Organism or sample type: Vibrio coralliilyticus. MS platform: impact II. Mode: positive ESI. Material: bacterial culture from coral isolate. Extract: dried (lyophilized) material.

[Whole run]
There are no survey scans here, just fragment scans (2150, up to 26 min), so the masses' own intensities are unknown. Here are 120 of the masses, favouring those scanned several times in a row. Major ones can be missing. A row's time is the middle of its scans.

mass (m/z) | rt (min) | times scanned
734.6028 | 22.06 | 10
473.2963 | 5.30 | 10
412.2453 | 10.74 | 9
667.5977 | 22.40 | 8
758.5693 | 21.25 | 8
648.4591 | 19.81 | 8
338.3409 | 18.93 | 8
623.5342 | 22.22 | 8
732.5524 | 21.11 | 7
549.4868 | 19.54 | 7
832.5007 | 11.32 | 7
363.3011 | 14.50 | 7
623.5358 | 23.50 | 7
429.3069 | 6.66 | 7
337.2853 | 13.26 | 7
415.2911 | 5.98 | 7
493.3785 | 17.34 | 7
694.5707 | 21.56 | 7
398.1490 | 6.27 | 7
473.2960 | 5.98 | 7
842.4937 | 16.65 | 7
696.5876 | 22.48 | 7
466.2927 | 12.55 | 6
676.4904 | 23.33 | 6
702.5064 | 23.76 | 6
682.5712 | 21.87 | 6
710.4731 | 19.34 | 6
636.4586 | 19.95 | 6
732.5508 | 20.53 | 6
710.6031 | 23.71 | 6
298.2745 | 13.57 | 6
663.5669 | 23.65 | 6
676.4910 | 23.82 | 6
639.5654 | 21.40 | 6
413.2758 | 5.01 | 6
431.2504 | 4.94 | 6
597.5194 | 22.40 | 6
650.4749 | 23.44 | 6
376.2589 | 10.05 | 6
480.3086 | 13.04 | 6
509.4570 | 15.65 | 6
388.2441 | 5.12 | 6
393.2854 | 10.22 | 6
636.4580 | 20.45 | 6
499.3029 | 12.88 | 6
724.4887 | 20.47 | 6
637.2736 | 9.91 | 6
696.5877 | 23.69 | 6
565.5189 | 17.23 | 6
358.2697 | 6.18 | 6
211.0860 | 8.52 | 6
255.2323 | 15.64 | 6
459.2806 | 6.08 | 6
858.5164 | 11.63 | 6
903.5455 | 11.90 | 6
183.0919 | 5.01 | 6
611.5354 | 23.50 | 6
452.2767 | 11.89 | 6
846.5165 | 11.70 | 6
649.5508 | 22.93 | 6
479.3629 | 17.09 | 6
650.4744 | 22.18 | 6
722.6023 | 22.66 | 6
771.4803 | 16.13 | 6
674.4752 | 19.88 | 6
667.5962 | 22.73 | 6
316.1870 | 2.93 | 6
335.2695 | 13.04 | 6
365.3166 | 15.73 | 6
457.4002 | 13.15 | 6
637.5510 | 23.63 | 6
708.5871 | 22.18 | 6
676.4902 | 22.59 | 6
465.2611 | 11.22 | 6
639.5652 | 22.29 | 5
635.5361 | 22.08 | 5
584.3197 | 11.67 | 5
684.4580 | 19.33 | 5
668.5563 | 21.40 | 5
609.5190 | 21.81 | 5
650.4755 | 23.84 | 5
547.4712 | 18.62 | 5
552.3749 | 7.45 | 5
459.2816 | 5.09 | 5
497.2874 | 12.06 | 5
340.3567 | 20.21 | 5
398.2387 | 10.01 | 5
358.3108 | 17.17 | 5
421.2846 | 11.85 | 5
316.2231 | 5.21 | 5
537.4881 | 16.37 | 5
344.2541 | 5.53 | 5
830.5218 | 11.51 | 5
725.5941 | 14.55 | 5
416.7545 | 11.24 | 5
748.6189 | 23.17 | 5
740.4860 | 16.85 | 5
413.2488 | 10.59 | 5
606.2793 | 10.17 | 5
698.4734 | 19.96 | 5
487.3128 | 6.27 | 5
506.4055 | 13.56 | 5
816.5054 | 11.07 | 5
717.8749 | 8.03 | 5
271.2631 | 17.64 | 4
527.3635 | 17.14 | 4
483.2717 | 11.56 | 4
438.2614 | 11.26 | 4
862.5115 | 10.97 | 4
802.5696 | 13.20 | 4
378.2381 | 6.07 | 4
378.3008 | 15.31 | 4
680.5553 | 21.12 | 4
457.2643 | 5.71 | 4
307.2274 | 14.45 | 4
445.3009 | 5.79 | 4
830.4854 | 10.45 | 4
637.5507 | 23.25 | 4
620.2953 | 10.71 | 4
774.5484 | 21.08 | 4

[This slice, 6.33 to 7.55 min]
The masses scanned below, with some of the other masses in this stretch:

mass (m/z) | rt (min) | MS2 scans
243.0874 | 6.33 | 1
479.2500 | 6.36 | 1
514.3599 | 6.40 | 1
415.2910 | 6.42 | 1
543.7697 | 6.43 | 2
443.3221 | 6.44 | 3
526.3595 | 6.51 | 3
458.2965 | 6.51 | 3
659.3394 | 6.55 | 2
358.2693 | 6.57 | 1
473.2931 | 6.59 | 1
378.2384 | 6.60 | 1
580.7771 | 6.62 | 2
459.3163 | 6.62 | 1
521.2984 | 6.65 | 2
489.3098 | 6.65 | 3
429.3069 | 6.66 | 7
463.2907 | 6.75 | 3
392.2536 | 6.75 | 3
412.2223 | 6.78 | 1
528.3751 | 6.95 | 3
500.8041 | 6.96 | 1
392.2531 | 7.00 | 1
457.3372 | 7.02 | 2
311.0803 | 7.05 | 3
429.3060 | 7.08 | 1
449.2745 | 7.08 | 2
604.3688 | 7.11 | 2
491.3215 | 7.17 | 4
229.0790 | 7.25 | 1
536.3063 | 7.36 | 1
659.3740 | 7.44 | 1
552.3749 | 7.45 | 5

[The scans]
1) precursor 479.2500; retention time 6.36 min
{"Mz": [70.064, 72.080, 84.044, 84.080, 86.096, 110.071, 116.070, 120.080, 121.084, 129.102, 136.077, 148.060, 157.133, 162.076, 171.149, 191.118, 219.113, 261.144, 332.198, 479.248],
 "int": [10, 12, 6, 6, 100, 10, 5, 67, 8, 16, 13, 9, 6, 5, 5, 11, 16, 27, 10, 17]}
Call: Fragments with one fitting formula: 136.077 C8H10NO+, 120.080 C8H10N+, 86.096 C5H12N+, 84.080 C5H10N+, 84.044 C4H6NO+, 72.080 C4H10N+, 70.064 C4H8N+. No confident formula. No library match.

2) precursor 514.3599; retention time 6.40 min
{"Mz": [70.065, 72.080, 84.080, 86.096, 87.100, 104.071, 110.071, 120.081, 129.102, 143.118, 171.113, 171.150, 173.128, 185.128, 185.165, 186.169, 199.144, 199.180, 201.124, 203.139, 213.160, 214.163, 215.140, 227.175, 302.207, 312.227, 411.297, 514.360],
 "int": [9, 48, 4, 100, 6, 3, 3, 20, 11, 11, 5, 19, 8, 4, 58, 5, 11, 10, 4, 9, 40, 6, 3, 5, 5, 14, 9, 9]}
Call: Ion C25H48N5O6+, likely [M+H]+ of C25H47N5O6; structure open.
Assigned peaks:
  514.360 C25H48N5O6+ (precursor)
  411.297 C21H39N4O4+
  312.227 C16H30N3O3+
  302.207 C14H28N3O4+
  227.175 C12H23N2O2+
  213.160 C11H21N2O2+
  203.139 C9H19N2O3+
  199.180 C11H23N2O+
  199.144 C10H19N2O2+
  185.165 C10H21N2O+
  173.128 C8H17N2O2+
  171.150 C9H19N2O+
  171.113 C8H15N2O2+
  143.118 C7H15N2O+
  129.102 C6H13N2O+
  120.081 C8H10N+
  86.096 C5H12N+
  72.080 C4H10N+
  70.065 C4H8N+

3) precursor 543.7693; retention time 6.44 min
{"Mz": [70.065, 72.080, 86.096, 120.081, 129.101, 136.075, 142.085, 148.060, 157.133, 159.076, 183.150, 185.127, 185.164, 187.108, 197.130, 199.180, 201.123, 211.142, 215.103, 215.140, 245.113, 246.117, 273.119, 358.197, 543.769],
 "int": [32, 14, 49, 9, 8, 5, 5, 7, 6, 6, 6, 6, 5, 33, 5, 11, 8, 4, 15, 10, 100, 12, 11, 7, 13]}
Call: Fragments with one fitting formula: 120.081 C8H10N+, 86.096 C5H12N+, 72.080 C4H10N+, 70.065 C4H8N+. No confident formula. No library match.

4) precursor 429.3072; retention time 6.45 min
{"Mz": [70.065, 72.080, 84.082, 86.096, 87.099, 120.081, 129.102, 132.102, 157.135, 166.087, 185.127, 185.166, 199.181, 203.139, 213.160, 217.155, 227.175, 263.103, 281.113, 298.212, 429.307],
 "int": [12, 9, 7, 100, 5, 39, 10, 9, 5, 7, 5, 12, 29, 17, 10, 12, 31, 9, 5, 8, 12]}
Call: Ion C21H41N4O5+, likely [M+H]+ of C21H40N4O5; structure open.
Assigned peaks:
  429.307 C21H41N4O5+ (precursor)
  298.212 C15H28N3O3+
  227.175 C12H23N2O2+
  217.155 C10H21N2O3+
  213.160 C11H21N2O2+
  203.139 C9H19N2O3+
  199.181 C11H23N2O+
  185.166 C10H21N2O+
  185.127 C9H17N2O2+
  166.087 C9H12NO2+
  157.135 C8H17N2O+
  132.102 C6H14NO2+
  129.102 C6H13N2O+
  120.081 C8H10N+
  86.096 C5H12N+
  84.082 C5H10N+
  72.080 C4H10N+
  70.065 C4H8N+

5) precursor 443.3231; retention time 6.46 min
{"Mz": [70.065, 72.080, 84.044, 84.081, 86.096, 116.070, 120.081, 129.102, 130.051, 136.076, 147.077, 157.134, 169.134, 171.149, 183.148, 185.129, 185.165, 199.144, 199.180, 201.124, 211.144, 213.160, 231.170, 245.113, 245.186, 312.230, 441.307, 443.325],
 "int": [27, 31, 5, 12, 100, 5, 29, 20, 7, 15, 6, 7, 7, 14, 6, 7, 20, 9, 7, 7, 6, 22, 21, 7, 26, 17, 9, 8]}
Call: Ion C22H43N4O5+, likely [M+H]+ of C22H42N4O5; structure open. Class: Polypeptides.
Assigned peaks:
  443.325 C22H43N4O5+ (precursor)
  245.186 C12H25N2O3+
  245.113 C10H17N2O5+
  231.170 C11H23N2O3+
  213.160 C11H21N2O2+
  211.144 C11H19N2O2+
  201.124 C9H17N2O3+
  199.180 C11H23N2O+
  199.144 C10H19N2O2+
  185.165 C10H21N2O+
  185.129 C9H17N2O2+
  183.148 C10H19N2O+
  171.149 C9H19N2O+
  169.134 C9H17N2O+
  157.134 C8H17N2O+
  147.077 C5H11N2O3+
  136.076 C8H10NO+
  130.051 C5H8NO3+
  129.102 C6H13N2O+
  120.081 C8H10N+
  116.070 C5H10NO2+
  86.096 C5H12N+
  84.081 C5H10N+
  84.044 C4H6NO+
  72.080 C4H10N+
  70.065 C4H8N+

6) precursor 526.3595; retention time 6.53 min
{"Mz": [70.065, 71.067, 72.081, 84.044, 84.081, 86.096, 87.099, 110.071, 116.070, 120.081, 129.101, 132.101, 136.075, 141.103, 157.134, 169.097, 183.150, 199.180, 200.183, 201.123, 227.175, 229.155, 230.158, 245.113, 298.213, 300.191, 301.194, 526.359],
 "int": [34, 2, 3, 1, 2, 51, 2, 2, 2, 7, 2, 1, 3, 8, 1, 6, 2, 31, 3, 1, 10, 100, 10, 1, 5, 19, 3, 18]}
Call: Ion C26H48N5O6+, likely [M+H]+ of C26H47N5O6; structure open. Class: Polypeptides.
Assigned peaks:
  526.359 C26H48N5O6+ (precursor)
  300.191 C14H26N3O4+
  298.213 C15H28N3O3+
  229.155 C11H21N2O3+
  227.175 C12H23N2O2+
  199.180 C11H23N2O+
  169.097 C8H13N2O2+
  141.103 C7H13N2O+
  120.081 C8H10N+
  86.096 C5H12N+
  70.065 C4H8N+

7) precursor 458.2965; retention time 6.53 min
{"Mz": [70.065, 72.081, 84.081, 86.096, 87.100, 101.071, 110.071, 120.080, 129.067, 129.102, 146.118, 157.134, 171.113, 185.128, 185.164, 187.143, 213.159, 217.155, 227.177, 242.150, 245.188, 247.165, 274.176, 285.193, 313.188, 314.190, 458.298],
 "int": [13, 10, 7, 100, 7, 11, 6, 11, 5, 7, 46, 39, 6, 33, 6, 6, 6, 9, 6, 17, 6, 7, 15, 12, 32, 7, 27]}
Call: Ion C21H40N5O6+, likely [M+H]+ of C21H39N5O6; structure open. Class: Polypeptides.
Assigned peaks:
  458.298 C21H40N5O6+ (precursor)
  313.188 C14H25N4O4+
  285.193 C13H25N4O3+
  274.176 C12H24N3O4+
  247.165 C11H23N2O4+
  242.150 C11H20N3O3+
  227.177 C12H23N2O2+
  217.155 C10H21N2O3+
  213.159 C11H21N2O2+
  187.143 C9H19N2O2+
  185.128 C9H17N2O2+
  171.113 C8H15N2O2+
  157.134 C8H17N2O+
  146.118 C7H16NO2+
  129.102 C6H13N2O+
  129.067 C5H9N2O2+
  120.080 C8H10N+
  110.071 C5H8N3+
  101.071 C4H9N2O+
  86.096 C5H12N+
  84.081 C5H10N+
  72.081 C4H10N+
  70.065 C4H8N+

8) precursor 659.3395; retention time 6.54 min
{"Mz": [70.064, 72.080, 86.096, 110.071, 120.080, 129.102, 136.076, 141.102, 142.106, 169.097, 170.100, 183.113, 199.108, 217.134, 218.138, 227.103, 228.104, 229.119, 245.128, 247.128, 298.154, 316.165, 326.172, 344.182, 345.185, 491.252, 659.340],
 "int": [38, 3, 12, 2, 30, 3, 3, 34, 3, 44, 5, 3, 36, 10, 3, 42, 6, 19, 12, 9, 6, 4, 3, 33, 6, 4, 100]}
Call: Ion C32H47N6O9+, likely [M+H]+ of C32H46N6O9; structure open. Class: Carboxylic acids and derivatives.
Assigned peaks:
  659.340 C32H47N6O9+ (precursor)
  344.182 C15H26N3O6+
  326.172 C15H24N3O5+
  316.165 C17H22N3O3+
  298.154 C17H20N3O2+
  245.128 C14H17N2O2+
  217.134 C13H17N2O+
  199.108 C9H15N2O3+
  183.113 C9H15N2O2+
  169.097 C8H13N2O2+
  141.102 C7H13N2O+
  136.076 C8H10NO+
  129.102 C6H13N2O+
  120.080 C8H10N+
  110.071 C5H8N3+
  86.096 C5H12N+
  72.080 C4H10N+
  70.064 C4H8N+
Structure candidates for C32H46N6O9 [M+H]+, most likely first:
  CC(N)C(=O)N1CCCC1C(=O)NC(Cc1ccccc1)C(=O)N1CCCC1C(=O)NC(CCC(=O)O)C(=O)NC(C(=O)O)C(C)C (in silico) (0.24)
  other (0.76)

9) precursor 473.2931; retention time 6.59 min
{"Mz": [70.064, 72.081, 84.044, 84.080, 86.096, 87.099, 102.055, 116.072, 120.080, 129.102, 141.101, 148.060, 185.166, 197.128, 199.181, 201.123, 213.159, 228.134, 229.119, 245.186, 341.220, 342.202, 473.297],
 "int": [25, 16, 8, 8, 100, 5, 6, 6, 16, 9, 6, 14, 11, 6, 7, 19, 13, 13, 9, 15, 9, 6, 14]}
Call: Ion C22H41N4O7+, likely [M+H]+ of C22H40N4O7; structure open. This scan alone may not settle the call.
Assigned peaks:
  473.297 C22H41N4O7+ (precursor)
  342.202 C16H28N3O5+
  245.186 C12H25N2O3+
  229.119 C10H17N2O4+
  228.134 C10H18N3O3+
  213.159 C11H21N2O2+
  201.123 C9H17N2O3+
  199.181 C11H23N2O+
  197.128 C10H17N2O2+
  185.166 C10H21N2O+
  148.060 C5H10NO4+
  141.101 C7H13N2O+
  129.102 C6H13N2O+
  120.080 C8H10N+
  116.072 C5H10NO2+
  102.055 C4H8NO2+
  86.096 C5H12N+
  84.080 C5H10N+
  84.044 C4H6NO+
  72.081 C4H10N+
  70.064 C4H8N+

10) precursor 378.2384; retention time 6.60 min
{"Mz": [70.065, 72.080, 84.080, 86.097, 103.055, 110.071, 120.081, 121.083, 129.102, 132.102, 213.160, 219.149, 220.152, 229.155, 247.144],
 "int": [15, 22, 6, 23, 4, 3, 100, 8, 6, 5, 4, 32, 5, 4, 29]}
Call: Tentatively Phe-Leu-Val, CC(C)CC(NC(=O)C(N)Cc1ccccc1)C(=O)NC(C(=O)O)C(C)C or a related isomer (C20H31N3O4, [M+H]+). Class: Polypeptides.
Assigned peaks:
  247.144 C14H19N2O2+
  229.155 C11H21N2O3+
  219.149 C13H19N2O+
  132.102 C6H14NO2+
  129.102 C6H13N2O+
  120.081 C8H10N+
  86.097 C5H12N+
  84.080 C5H10N+
  72.080 C4H10N+
  70.065 C4H8N+

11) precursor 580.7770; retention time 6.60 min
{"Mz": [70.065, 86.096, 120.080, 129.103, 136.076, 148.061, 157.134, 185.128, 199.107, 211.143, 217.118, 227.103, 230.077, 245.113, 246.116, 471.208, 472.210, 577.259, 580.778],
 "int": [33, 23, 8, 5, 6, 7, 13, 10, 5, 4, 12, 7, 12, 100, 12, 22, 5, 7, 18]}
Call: Fragments with one fitting formula: 86.096 C5H12N+, 70.065 C4H8N+. No confident formula. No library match.

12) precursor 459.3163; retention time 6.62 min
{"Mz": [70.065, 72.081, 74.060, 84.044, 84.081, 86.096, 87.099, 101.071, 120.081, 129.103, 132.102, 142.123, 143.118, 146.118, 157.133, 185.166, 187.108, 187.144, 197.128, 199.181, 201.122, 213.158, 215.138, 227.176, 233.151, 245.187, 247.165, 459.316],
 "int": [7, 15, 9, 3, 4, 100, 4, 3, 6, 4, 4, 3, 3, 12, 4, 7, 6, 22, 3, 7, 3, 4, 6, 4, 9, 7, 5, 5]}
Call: Composition C22H43N4O6+; not identified further. Class: Polypeptides.
Assigned peaks:
  459.316 C22H43N4O6+ (precursor)
  247.165 C11H23N2O4+
  245.187 C12H25N2O3+
  233.151 C10H21N2O4+
  227.176 C12H23N2O2+
  215.138 C10H19N2O3+
  199.181 C11H23N2O+
  187.144 C9H19N2O2+
  187.108 C8H15N2O3+
  185.166 C10H21N2O+
  157.133 C8H17N2O+
  146.118 C7H16NO2+
  132.102 C6H14NO2+
  120.081 C8H10N+
  86.096 C5H12N+
  84.081 C5H10N+
  74.060 C3H8NO+
  72.081 C4H10N+
  70.065 C4H8N+

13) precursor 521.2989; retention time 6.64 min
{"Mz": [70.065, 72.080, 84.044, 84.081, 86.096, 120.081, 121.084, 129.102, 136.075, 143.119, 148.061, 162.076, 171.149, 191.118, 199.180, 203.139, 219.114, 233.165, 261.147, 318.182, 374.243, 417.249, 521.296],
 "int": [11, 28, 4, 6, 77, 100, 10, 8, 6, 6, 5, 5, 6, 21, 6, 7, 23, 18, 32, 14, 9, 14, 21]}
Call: Ion C26H41N4O7+, likely [M+H]+ of C26H40N4O7; structure open.
Assigned peaks:
  521.296 C26H41N4O7+ (precursor)
  417.249 C22H33N4O4+
  374.243 C21H32N3O3+
  318.182 C17H24N3O3+
  233.165 C14H21N2O+
  219.114 C12H15N2O2+
  203.139 C9H19N2O3+
  199.180 C11H23N2O+
  191.118 C11H15N2O+
  171.149 C9H19N2O+
  162.076 C6H12NO4+
  148.061 C5H10NO4+
  143.119 C7H15N2O+
  136.075 C8H10NO+
  129.102 C6H13N2O+
  120.081 C8H10N+
  86.096 C5H12N+
  84.081 C5H10N+
  84.044 C4H6NO+
  72.080 C4H10N+
  70.065 C4H8N+

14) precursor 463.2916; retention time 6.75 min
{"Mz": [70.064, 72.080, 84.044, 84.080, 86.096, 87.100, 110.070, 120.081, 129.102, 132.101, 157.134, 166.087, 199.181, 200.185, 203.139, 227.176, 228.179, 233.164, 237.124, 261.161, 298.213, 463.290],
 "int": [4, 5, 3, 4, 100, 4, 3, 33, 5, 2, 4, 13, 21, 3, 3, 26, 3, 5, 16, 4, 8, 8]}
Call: Ion C24H39N4O5+, likely [M+H]+ of C24H38N4O5; structure open. Class: Polypeptides.
Assigned peaks:
  463.290 C24H39N4O5+ (precursor)
  298.213 C15H28N3O3+
  261.161 C15H21N2O2+
  237.124 C12H17N2O3+
  233.164 C14H21N2O+
  227.176 C12H23N2O2+
  199.181 C11H23N2O+
  166.087 C9H12NO2+
  157.134 C8H17N2O+
  129.102 C6H13N2O+
  120.081 C8H10N+
  86.096 C5H12N+
  72.080 C4H10N+
  70.064 C4H8N+
Structure candidates for C24H38N4O5 [M+H]+, most likely first:
  CC(C)CC(N)C(=O)NC(CC(C)C)C(=O)NC(C)C(=O)NC(Cc1ccccc1)C(=O)O (0.18)
  CCC(C)C(NC(=O)C(N)CC(C)C)C(=O)NC(C)C(=O)NC(Cc1ccccc1)C(=O)O (in silico) (0.03)
  other (0.79)

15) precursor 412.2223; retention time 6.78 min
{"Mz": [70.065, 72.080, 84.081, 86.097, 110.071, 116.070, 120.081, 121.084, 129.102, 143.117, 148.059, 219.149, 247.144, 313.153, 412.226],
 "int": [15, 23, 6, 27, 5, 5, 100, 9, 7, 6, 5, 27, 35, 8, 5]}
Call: Ion C23H30N3O4+, likely [M+H]+ of C23H29N3O4; structure open.
Assigned peaks:
  412.226 C23H30N3O4+ (precursor)
  313.153 C18H21N2O3+
  247.144 C14H19N2O2+
  219.149 C13H19N2O+
  148.059 C5H10NO4+
  143.117 C7H15N2O+
  129.102 C6H13N2O+
  120.081 C8H10N+
  116.070 C5H10NO2+
  110.071 C5H8N3+
  86.097 C5H12N+
  84.081 C5H10N+
  72.080 C4H10N+
  70.065 C4H8N+

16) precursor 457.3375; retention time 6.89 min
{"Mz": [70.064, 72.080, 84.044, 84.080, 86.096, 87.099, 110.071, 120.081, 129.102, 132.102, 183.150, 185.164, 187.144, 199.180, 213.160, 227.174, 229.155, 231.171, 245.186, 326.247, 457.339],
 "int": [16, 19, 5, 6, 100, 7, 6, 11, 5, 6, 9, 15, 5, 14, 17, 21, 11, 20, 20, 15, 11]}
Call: Ion C23H45N4O5+, likely [M+H]+ of C23H44N4O5; structure open.
Assigned peaks:
  457.339 C23H45N4O5+ (precursor)
  326.247 C22H32NO+
  245.186 C12H25N2O3+
  231.171 C11H23N2O3+
  229.155 C11H21N2O3+
  227.174 C12H23N2O2+
  213.160 C11H21N2O2+
  199.180 C11H23N2O+
  187.144 C9H19N2O2+
  185.164 C10H21N2O+
  183.150 C10H19N2O+
  132.102 C6H14NO2+
  129.102 C6H13N2O+
  120.081 C8H10N+
  110.071 C5H8N3+
  86.096 C5H12N+
  84.080 C5H10N+
  84.044 C4H6NO+
  72.080 C4H10N+
  70.064 C4H8N+

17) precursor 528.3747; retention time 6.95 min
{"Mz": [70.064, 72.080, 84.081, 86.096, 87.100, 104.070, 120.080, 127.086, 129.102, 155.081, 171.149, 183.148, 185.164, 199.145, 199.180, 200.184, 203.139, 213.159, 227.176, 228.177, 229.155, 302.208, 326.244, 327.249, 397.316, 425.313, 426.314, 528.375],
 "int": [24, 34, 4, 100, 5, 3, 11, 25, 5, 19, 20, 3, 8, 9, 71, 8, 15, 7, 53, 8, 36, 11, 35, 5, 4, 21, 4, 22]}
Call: Ion C26H50N5O6+, likely [M+H]+ of C26H49N5O6; structure open. Class: Polypeptides.
Assigned peaks:
  528.375 C26H50N5O6+ (precursor)
  425.313 C22H41N4O4+
  326.244 C17H32N3O3+
  302.208 C14H28N3O4+
  229.155 C11H21N2O3+
  227.176 C12H23N2O2+
  213.159 C11H21N2O2+
  203.139 C9H19N2O3+
  199.180 C11H23N2O+
  199.145 C10H19N2O2+
  185.164 C10H21N2O+
  171.149 C9H19N2O+
  155.081 C7H11N2O2+
  129.102 C6H13N2O+
  127.086 C6H11N2O+
  120.080 C8H10N+
  86.096 C5H12N+
  72.080 C4H10N+
  70.064 C4H8N+

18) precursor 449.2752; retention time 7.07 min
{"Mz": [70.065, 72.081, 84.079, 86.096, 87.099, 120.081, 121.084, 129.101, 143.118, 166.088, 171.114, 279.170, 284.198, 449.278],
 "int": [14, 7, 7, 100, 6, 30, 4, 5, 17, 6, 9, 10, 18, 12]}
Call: Ion C23H37N4O5+, likely [M+H]+ of C23H36N4O5; structure open. Class: Polypeptides.
Assigned peaks:
  449.278 C23H37N4O5+ (precursor)
  284.198 C14H26N3O3+
  279.170 C15H23N2O3+
  171.114 C8H15N2O2+
  143.118 C7H15N2O+
  129.101 C6H13N2O+
  120.081 C8H10N+
  86.096 C5H12N+
  84.079 C5H10N+
  72.081 C4H10N+
  70.065 C4H8N+

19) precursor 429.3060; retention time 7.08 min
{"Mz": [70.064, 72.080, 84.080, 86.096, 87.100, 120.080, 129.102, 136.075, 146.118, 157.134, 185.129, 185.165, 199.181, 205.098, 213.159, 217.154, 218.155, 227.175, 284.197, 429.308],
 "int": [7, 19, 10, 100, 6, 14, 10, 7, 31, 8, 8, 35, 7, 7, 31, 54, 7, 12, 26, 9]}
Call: Ion C21H41N4O5+, likely [M+H]+ of C21H40N4O5; structure open.
Assigned peaks:
  429.308 C21H41N4O5+ (precursor)
  284.197 C14H26N3O3+
  227.175 C12H23N2O2+
  217.154 C10H21N2O3+
  213.159 C11H21N2O2+
  205.098 C11H13N2O2+
  199.181 C11H23N2O+
  185.165 C10H21N2O+
  185.129 C9H17N2O2+
  157.134 C8H17N2O+
  146.118 C7H16NO2+
  136.075 C8H10NO+
  129.102 C6H13N2O+
  120.080 C8H10N+
  86.096 C5H12N+
  84.080 C5H10N+
  72.080 C4H10N+
  70.064 C4H8N+

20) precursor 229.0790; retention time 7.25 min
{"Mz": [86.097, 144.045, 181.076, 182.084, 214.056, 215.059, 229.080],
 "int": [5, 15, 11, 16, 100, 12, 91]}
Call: Ion C13H13N2S+, likely [M+H]+ of C13H12N2S; structure open.
Assigned peaks:
  229.080 C13H13N2S+ (precursor)
  181.076 C12H9N2+
Structure candidates for C13H12N2S [M+H]+, most likely first:
  1-methyl-4-methylthio-beta-carboline, CSc1cnc(C)c2[nH]c3ccccc3c12 (0.41)
  CSc1ccc2c(c1)[nH]c1c(C)nccc12 (in silico) (0.03)
  CSc1cc2c([nH]c3ccccc32)c(C)n1 (in silico) (0.03)
  other (0.53)

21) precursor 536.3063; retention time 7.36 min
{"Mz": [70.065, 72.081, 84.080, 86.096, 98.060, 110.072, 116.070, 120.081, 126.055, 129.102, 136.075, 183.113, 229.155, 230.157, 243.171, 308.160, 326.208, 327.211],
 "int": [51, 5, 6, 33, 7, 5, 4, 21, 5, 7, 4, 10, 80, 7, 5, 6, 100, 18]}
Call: Best ion formula, uncertain: C26H42N5O7+.
Assigned peaks:
  326.208 C16H28N3O4+
  308.160 C15H22N3O4+
  243.171 C12H23N2O3+
  229.155 C11H21N2O3+
  183.113 C9H15N2O2+
  129.102 C6H13N2O+
  126.055 C6H8NO2+
  120.081 C8H10N+
  110.072 C5H8N3+
  98.060 C5H8NO+
  86.096 C5H12N+
  84.080 C5H10N+
  72.081 C4H10N+
  70.065 C4H8N+

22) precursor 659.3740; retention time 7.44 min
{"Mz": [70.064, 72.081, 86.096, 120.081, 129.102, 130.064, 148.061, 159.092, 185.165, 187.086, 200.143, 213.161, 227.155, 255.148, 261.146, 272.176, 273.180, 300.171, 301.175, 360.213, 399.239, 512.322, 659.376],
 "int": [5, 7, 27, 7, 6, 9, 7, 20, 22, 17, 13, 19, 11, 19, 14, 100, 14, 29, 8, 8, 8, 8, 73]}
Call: Fragments with one fitting formula: 120.081 C8H10N+, 86.096 C5H12N+, 72.081 C4H10N+, 70.064 C4H8N+. No confident formula. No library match.

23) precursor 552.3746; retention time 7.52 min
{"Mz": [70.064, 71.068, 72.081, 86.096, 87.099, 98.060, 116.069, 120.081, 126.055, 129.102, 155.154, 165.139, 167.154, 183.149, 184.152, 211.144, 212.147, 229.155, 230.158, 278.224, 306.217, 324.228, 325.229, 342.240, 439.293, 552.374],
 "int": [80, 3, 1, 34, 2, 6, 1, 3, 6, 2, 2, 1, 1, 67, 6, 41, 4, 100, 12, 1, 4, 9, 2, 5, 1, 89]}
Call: Ion C28H50N5O6+, likely [M+H]+ of C28H49N5O6; structure open. Class: Carboxylic acids and derivatives.
Assigned peaks:
  552.374 C28H50N5O6+ (precursor)
  342.240 C17H32N3O4+
  324.228 C17H30N3O3+
  229.155 C11H21N2O3+
  211.144 C11H19N2O2+
  183.149 C10H19N2O+
  126.055 C6H8NO2+
  98.060 C5H8NO+
  86.096 C5H12N+
  70.064 C4H8N+
Structure candidates for C28H49N5O6 [M+H]+, most likely first:
  CC(C)CC(N)C(=O)N1CCCC1C(=O)NC(CC(C)C)C(=O)N1CCCC1C(=O)NC(CC(C)C)C(=O)O (0.22)
  CCC(C)C(N)C(=O)N1CCCC1C(=O)NC(C(=O)N1CCCC1C(=O)NC(C(=O)O)C(C)CC)C(C)CC (in silico) (0.14)
  other (0.64)

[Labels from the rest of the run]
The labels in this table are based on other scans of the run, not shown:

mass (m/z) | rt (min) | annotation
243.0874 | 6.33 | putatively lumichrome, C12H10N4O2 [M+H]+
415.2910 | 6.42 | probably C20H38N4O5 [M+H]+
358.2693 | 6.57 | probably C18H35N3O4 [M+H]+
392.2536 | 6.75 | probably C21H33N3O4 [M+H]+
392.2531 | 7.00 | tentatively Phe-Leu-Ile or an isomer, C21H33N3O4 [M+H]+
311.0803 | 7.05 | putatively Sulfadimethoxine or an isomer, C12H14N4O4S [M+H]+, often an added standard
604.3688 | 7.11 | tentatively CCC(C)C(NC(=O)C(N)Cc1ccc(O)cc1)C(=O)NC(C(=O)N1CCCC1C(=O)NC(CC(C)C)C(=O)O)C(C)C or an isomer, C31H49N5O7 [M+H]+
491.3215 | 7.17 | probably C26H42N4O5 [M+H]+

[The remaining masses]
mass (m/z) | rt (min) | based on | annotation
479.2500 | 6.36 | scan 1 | no label
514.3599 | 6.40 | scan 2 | probably C25H47N5O6 [M+H]+
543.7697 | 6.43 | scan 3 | no label
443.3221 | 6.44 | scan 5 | probably C22H42N4O5 [M+H]+
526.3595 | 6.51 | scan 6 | probably C26H47N5O6 [M+H]+
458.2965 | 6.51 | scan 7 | probably C21H39N5O6 [M+H]+
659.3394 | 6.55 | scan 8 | probably C32H46N6O9 [M+H]+
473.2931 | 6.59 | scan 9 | probably C22H40N4O7 [M+H]+
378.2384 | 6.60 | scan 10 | tentatively Phe-Leu-Val or an isomer, C20H31N3O4 [M+H]+
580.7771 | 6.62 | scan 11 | no label
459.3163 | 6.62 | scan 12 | C22H43N4O6+
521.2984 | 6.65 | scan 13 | probably C26H40N4O7 [M+H]+
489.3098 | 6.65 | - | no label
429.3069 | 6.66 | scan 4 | probably C21H40N4O5 [M+H]+
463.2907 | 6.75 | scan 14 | probably C24H38N4O5 [M+H]+
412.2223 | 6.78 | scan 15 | probably C23H29N3O4 [M+H]+
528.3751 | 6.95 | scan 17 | probably C26H49N5O6 [M+H]+
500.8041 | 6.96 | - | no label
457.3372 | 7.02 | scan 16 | probably C23H44N4O5 [M+H]+
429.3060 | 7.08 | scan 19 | probably C21H40N4O5 [M+H]+
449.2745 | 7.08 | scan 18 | probably C23H36N4O5 [M+H]+
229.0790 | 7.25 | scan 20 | probably C13H12N2S [M+H]+
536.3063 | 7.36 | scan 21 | tentatively C26H42N5O7+
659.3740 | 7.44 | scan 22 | no label
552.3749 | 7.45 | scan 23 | probably C28H49N5O6 [M+H]+